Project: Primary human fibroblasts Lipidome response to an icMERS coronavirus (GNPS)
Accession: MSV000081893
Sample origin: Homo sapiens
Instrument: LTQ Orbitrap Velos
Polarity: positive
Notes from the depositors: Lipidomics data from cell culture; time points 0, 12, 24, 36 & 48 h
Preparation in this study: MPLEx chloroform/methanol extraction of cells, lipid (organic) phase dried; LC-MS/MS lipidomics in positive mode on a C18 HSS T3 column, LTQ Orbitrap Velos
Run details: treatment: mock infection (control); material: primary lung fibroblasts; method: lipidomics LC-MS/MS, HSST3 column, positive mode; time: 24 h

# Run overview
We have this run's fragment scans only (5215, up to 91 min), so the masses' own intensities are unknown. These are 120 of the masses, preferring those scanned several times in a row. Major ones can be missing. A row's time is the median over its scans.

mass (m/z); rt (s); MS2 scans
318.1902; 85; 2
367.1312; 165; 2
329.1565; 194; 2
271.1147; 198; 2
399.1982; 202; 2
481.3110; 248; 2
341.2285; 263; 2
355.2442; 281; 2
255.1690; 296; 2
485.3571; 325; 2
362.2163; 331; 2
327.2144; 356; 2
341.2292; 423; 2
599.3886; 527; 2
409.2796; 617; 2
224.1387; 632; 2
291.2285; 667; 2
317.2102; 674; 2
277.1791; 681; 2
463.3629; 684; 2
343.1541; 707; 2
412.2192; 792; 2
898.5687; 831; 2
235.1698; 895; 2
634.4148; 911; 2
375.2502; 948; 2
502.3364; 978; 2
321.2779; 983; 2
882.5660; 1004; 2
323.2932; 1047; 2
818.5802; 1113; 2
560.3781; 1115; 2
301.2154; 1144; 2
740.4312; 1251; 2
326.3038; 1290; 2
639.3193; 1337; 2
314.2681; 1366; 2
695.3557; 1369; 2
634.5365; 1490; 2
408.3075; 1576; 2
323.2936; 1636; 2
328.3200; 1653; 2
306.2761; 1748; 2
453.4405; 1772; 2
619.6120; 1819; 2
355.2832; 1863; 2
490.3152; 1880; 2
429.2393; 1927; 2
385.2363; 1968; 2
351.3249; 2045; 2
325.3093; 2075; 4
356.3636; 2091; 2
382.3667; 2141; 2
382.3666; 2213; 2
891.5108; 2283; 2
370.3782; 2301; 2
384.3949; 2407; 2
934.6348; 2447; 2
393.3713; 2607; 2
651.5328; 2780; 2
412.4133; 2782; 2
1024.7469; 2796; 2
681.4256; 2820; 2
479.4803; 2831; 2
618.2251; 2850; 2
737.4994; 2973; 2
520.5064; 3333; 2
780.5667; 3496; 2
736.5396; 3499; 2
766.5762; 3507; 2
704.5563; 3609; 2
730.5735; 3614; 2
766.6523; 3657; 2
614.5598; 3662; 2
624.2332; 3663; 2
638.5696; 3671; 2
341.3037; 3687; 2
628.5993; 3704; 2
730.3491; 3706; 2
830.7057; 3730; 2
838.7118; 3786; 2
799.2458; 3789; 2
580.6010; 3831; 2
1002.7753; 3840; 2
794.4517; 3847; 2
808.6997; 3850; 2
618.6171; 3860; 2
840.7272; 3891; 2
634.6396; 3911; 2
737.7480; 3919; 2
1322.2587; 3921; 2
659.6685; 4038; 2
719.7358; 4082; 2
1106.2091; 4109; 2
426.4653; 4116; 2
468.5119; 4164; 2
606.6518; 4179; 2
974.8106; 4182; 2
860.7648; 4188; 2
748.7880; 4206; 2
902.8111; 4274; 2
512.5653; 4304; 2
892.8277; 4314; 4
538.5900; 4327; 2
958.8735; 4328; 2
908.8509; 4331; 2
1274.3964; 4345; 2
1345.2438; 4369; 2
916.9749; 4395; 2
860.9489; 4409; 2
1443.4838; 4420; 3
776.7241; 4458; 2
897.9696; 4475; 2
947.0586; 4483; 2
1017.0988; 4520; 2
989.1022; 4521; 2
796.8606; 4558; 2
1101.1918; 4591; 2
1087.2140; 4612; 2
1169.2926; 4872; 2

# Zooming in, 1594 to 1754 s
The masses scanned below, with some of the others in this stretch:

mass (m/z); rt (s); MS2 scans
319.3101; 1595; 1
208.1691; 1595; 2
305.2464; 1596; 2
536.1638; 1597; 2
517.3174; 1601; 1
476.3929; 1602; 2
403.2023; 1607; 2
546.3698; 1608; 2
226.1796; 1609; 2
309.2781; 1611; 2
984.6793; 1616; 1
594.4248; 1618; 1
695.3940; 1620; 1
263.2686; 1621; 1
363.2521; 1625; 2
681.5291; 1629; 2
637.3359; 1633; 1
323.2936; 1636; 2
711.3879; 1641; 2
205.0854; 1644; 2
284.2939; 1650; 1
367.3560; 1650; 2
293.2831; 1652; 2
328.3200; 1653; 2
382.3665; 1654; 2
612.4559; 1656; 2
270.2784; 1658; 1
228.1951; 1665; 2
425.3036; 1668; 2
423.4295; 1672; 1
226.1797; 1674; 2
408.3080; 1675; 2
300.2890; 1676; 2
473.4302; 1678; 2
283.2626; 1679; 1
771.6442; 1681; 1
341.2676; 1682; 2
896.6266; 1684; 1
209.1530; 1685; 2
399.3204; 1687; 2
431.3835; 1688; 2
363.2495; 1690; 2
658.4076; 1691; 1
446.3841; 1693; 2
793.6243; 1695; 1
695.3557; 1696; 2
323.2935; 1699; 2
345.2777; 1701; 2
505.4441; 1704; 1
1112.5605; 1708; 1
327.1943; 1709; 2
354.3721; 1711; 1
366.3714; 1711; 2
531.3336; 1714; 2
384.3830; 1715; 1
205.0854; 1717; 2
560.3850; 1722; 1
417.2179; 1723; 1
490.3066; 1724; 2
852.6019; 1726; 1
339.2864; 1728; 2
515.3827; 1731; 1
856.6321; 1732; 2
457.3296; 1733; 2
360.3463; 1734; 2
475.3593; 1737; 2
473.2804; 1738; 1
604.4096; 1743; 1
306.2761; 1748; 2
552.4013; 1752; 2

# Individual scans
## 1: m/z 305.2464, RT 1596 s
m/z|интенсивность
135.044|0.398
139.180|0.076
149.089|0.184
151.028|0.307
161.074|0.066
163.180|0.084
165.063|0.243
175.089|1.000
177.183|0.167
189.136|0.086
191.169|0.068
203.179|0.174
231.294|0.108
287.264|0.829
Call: Best ion formula, uncertain: C20H33O2+. Much of the strong signal is not assigned to this ion.

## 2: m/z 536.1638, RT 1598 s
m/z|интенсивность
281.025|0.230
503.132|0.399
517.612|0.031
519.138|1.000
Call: Reads as siloxane background ion. A better scan would help confirm this. Estimated probability 0.93.

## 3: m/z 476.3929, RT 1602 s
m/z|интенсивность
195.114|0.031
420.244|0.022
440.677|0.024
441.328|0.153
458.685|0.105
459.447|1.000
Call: Best ion formula, uncertain: C26H54NO6+. A better scan would help confirm this. Much of the strong signal is not assigned to this ion.

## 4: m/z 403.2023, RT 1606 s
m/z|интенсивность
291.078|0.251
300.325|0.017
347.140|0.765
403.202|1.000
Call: Best ion formula, uncertain: C23H32O4P+. Estimated probability 0.60.
Possible structures for C23H31O4P [M+H]+ (probability):
- Cc1cc2c(c(C(C)(C)C)c1)OP(=O)(O)Oc1c(cc(C)cc1C(C)(C)C)C2 0.16
- not listed 0.84
Peaks:
- 403.202 precursor
- 347.140 C19H24O4P+ (loss of C4H8)
- 291.078 C15H16O4P+

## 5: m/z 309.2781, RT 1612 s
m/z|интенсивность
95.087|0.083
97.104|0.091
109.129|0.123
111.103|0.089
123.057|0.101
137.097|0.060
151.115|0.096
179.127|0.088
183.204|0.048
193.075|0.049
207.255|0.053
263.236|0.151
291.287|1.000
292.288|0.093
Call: Composition C20H37O2+; not identified further. A better scan would help confirm this. Much of the strong signal is not assigned to this ion.

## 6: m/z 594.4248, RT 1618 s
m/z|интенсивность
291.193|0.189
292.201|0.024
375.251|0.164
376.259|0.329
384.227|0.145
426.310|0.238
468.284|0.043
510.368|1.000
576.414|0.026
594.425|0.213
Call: Formula candidates: C36H56N3O4+, score 0.41.

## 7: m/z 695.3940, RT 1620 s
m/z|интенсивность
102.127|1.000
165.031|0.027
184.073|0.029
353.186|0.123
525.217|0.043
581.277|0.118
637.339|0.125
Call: Formula candidates: C32H59N2O14+, score 0.27. Fragments with one fitting formula: 102.127 C6H16N+.

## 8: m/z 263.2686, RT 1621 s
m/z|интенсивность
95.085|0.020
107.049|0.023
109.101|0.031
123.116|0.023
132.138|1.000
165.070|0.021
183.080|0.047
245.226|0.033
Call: Best ion formula, uncertain: C14H35N2O2+. Estimated probability 0.84.
Peaks:
- 132.138 C7H18NO+

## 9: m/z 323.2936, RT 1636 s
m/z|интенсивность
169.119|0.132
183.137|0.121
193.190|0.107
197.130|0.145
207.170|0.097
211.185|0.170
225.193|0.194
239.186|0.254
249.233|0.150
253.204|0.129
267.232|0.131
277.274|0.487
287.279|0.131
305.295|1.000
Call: Composition C21H39O2+; not identified further. A better scan would help confirm this. Much of the strong signal is not assigned to this ion.

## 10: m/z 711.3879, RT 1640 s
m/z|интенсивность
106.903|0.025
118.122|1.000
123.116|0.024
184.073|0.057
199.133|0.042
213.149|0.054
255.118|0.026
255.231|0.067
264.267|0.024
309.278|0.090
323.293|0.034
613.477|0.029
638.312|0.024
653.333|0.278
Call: Formula candidates: C32H59N2O15+, score 0.10. Fragments with one fitting formula: 118.122 C6H16NO+.

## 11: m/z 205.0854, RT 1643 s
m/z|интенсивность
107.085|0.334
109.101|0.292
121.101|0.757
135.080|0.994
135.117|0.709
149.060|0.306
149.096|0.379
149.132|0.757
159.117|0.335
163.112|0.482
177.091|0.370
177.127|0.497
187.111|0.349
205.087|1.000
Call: Composition C12H13O3+; not identified further.

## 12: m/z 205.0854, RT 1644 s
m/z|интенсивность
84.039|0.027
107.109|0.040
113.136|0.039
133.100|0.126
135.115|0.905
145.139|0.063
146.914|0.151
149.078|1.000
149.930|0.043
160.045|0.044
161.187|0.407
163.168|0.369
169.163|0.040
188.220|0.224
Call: Composition C12H13O3+; not identified further. A better scan would help confirm this. Much of the strong signal is not assigned to this ion.

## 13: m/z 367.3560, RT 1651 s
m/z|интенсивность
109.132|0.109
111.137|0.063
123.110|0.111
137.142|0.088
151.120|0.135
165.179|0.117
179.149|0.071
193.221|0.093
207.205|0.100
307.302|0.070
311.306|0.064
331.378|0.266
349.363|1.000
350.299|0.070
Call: Best ion formula, uncertain: C24H47O2+. Much of the strong signal is not assigned to this ion.

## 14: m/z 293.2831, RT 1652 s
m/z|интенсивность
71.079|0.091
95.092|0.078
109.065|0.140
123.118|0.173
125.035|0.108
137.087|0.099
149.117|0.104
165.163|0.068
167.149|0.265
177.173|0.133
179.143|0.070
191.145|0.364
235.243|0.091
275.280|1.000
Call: Composition C20H37O+; not identified further. A better scan would help confirm this. Much of the strong signal is not assigned to this ion.

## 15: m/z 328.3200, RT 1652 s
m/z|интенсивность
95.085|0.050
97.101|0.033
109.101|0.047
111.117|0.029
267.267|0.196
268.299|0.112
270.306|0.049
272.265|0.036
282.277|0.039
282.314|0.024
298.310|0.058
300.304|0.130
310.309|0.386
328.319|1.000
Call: C20H42NO2+; most likely C20H41NO2 as [M+H]+. No structure assigned. Estimated probability 0.81.
Possible structures for C20H41NO2 [M+H]+ (probability):
- NAE 18:0, CCCCCCCCCCCCCCCCCC(=O)NCCO 0.13
- not listed 0.87
Peaks:
- 328.319 precursor
- 310.309 C20H40NO+ (loss of H2O)
- 298.310 C19H40NO+ (loss of CH2O)
- 282.314 C19H40N+ (loss of CH2O2)
- 282.277 C18H36NO+ (loss of C2H6O)
- 268.299 C18H38N+ (loss of C2H4O2)
- 267.267 C18H35O+ (loss of C2H7NO)
- 111.117 C8H15+
- 109.101 C8H13+
- 97.101 C7H13+
- 95.085 C7H11+

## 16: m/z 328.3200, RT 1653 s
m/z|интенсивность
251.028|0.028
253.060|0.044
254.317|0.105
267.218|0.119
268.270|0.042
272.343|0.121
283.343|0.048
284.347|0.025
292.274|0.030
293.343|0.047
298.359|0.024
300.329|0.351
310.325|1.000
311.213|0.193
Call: Best ion formula, uncertain: C20H42NO2+. Much of the strong signal is not assigned to this ion.

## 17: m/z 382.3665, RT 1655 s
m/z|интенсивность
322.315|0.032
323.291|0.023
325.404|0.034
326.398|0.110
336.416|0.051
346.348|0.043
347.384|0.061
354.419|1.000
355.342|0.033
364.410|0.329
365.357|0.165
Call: Best ion formula, uncertain: C24H48NO2+. Much of the strong signal is not assigned to this ion.

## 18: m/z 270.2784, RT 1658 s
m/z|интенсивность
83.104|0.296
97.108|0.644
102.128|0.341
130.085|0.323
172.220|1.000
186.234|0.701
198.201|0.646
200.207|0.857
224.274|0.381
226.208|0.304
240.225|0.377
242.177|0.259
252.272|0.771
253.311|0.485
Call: Best ion formula, uncertain: C17H36NO+. Much of the strong signal is not assigned to this ion.

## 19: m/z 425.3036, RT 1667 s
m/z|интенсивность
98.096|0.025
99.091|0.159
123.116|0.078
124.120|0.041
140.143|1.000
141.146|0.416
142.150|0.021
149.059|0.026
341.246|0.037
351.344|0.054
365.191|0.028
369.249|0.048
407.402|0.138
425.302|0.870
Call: Fragments with one fitting formula: 140.143 C9H18N+, 123.116 C9H15+, 99.091 C5H11N2+.

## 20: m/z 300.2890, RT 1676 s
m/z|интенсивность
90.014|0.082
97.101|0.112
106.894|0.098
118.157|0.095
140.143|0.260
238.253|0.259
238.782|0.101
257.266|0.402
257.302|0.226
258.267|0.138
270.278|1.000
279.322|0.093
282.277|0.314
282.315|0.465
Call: Best ion formula, uncertain: C18H38NO2+. Estimated probability 0.83.
Peaks:
- 282.277 C18H36NO+ (loss of H2O)
- 270.278 C17H36NO+ (loss of CH2O)
- 238.253 C16H32N+ (loss of C2H6O2)
- 140.143 C9H18N+
- 97.101 C7H13+

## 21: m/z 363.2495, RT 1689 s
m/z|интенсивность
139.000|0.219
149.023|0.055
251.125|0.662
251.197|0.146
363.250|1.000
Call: Likely Bis(2-ethylhexyl), CCCCC(CC)COC(=O)C=CC(=O)OCC(CC)CCCC or a close isomer (C20H36O4, [M+Na]+). Estimated probability 0.76. Likely class: Fatty Acyls.
Possible structures for C20H36O4 [M+Na]+ (probability):
- Bis(2-ethylhexyl), CCCCC(CC)COC(=O)C=CC(=O)OCC(CC)CCCC 0.48
- 2-Butenedioic acid (2Z)-, dioctyl ester, CCCCCCCCOC(=O)C=CC(=O)OCCCCCCCC 0.07
- bis(6-methylheptyl) (Z)-but-2-enedioate, CC(C)CCCCCOC(=O)C=CC(=O)OCCCCCC(C)C 0.03
- not listed 0.42
Peaks:
- 363.250 precursor
- 251.197 C14H28NaO2+
- 251.125 C12H20NaO4+
- 139.000 C4H4NaO4+

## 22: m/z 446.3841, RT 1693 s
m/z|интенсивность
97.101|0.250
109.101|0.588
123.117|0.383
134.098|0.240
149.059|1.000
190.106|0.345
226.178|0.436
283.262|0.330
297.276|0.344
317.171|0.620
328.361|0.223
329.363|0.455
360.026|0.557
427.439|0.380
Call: Fragments with one fitting formula: 123.117 C9H15+, 109.101 C8H13+, 97.101 C7H13+.

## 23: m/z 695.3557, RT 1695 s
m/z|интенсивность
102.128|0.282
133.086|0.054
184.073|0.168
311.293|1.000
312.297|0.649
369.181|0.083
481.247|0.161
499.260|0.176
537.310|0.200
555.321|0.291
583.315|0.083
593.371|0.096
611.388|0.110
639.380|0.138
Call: Fragments with one fitting formula: 133.086 C6H13O3+, 102.128 C6H16N+.

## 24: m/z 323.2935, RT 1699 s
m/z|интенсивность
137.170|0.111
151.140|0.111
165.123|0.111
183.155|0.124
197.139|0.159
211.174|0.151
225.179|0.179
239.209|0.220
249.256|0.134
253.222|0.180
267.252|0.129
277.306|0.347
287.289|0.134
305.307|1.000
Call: Composition C21H39O2+; not identified further. A better scan would help confirm this. Much of the strong signal is not assigned to this ion.

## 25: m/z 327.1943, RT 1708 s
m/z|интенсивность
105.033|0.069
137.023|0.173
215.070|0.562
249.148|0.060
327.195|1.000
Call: Composition C21H27O3+; not identified further. Estimated probability 1.00. Likely class: Benzene and substituted derivatives.
Peaks:
- 327.195 precursor
- 249.148 C15H21O3+ (loss of C6H6)
- 215.070 C13H11O3+
- 137.023 C7H5O3+
- 105.033 C7H5O+

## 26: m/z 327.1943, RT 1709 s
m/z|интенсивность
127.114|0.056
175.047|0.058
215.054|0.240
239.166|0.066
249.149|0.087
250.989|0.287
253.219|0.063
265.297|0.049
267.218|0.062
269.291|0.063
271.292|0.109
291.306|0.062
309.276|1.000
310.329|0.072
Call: Composition C21H27O3+; not identified further. A better scan would help confirm this. Much of the strong signal is not assigned to this ion.

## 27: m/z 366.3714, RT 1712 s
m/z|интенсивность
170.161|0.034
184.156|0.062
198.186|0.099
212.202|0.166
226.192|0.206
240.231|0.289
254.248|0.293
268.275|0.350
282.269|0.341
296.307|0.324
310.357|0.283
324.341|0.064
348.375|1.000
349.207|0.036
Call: Composition C24H48NO+; not identified further. A better scan would help confirm this.

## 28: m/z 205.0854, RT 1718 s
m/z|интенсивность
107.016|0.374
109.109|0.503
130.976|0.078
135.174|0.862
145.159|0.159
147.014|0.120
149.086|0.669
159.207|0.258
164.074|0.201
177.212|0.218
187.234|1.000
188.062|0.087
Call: Composition C12H13O3+; not identified further. A better scan would help confirm this. Much of the strong signal is not assigned to this ion.

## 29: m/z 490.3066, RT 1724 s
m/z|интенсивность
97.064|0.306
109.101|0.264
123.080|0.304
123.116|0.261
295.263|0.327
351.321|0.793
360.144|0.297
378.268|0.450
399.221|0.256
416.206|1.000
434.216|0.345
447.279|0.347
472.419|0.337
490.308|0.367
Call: Fragments with one fitting formula: 123.116 C9H15+, 123.080 C8H11O+, 109.101 C8H13+.

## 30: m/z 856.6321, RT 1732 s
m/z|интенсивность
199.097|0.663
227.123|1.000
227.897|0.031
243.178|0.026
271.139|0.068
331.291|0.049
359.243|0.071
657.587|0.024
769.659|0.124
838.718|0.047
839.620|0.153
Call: Best ion formula, uncertain: C44H90NO14+. A better scan would help confirm this. Much of the strong signal is not assigned to this ion.

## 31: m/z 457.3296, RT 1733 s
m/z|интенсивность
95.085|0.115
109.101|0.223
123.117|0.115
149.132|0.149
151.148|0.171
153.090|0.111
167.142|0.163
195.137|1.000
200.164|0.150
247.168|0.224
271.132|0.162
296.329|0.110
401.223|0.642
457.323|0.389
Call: Fragments with one fitting formula: 151.148 C11H19+, 149.132 C11H17+, 123.117 C9H15+, 109.101 C8H13+, 95.085 C7H11+.

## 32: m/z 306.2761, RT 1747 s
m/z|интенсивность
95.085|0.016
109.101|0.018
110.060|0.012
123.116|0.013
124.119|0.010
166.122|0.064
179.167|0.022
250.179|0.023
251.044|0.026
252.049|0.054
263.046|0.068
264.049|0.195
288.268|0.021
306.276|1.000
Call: Fragments with one fitting formula: 95.085 C7H11+.

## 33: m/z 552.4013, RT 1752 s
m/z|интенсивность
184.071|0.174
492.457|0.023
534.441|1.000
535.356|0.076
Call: Best ion formula, uncertain: C28H59NO7P+. Much of the strong signal is not assigned to this ion.

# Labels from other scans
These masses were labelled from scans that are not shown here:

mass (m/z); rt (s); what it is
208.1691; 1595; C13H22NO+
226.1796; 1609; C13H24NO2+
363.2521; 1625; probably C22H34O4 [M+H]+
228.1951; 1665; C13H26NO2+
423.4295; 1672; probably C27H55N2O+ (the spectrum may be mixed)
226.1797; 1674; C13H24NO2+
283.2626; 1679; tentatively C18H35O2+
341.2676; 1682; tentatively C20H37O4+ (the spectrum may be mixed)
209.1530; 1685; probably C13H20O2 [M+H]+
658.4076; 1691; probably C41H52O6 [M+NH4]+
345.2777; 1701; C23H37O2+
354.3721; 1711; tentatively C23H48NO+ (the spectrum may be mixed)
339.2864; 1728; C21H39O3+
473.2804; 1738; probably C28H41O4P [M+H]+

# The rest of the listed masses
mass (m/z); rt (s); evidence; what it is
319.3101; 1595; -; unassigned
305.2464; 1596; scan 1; tentatively C20H33O2+ (the spectrum may be mixed)
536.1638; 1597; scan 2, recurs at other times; probably a siloxane background ion (perhaps background, or a peak's tail)
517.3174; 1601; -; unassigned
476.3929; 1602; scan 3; tentatively C26H54NO6+ (the spectrum may be mixed)
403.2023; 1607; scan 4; tentatively C23H32O4P+
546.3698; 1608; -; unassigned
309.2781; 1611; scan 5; probably C20H37O2+ (the spectrum may be mixed)
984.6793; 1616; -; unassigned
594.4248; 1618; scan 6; unassigned
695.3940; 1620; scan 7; unassigned
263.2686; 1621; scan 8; tentatively C14H35N2O2+
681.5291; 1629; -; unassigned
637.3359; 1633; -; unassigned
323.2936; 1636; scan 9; probably C21H39O2+ (the spectrum may be mixed)
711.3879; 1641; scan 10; unassigned
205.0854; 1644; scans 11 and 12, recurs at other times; probably C12H13O3+ (perhaps background, or a peak's tail)
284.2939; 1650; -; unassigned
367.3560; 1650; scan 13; tentatively C24H47O2+ (the spectrum may be mixed)
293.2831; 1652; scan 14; probably C20H37O+ (the spectrum may be mixed)
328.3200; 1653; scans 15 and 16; probably C20H41NO2 [M+H]+
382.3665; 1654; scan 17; tentatively C24H48NO2+ (the spectrum may be mixed)
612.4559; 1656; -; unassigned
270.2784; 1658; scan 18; tentatively C17H36NO+ (the spectrum may be mixed)
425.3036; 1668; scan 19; unassigned
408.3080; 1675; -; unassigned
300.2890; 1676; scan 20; tentatively C18H38NO2+
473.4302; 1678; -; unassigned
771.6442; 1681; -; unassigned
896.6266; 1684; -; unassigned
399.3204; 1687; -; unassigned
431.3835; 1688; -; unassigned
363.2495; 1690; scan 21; likely Bis(2-ethylhexyl) or an isomer, C20H36O4 [M+Na]+, usually a lab contaminant
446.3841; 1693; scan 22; unassigned
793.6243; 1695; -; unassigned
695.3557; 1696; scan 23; unassigned
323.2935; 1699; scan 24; probably C21H39O2+ (the spectrum may be mixed)
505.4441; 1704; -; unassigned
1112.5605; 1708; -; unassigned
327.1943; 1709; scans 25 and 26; C21H27O3+
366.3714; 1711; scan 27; probably C24H48NO+
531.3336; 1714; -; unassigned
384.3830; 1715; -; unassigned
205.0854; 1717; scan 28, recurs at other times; probably C12H13O3+ (the spectrum may be mixed) (perhaps background, or a peak's tail)
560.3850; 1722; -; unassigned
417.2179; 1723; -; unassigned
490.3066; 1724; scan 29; unassigned
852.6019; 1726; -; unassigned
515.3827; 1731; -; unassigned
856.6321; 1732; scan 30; tentatively C44H90NO14+ (the spectrum may be mixed)
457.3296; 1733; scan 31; unassigned
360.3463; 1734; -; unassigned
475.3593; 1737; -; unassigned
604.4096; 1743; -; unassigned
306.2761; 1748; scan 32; unassigned
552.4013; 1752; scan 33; tentatively C28H59NO7P+ (the spectrum may be mixed)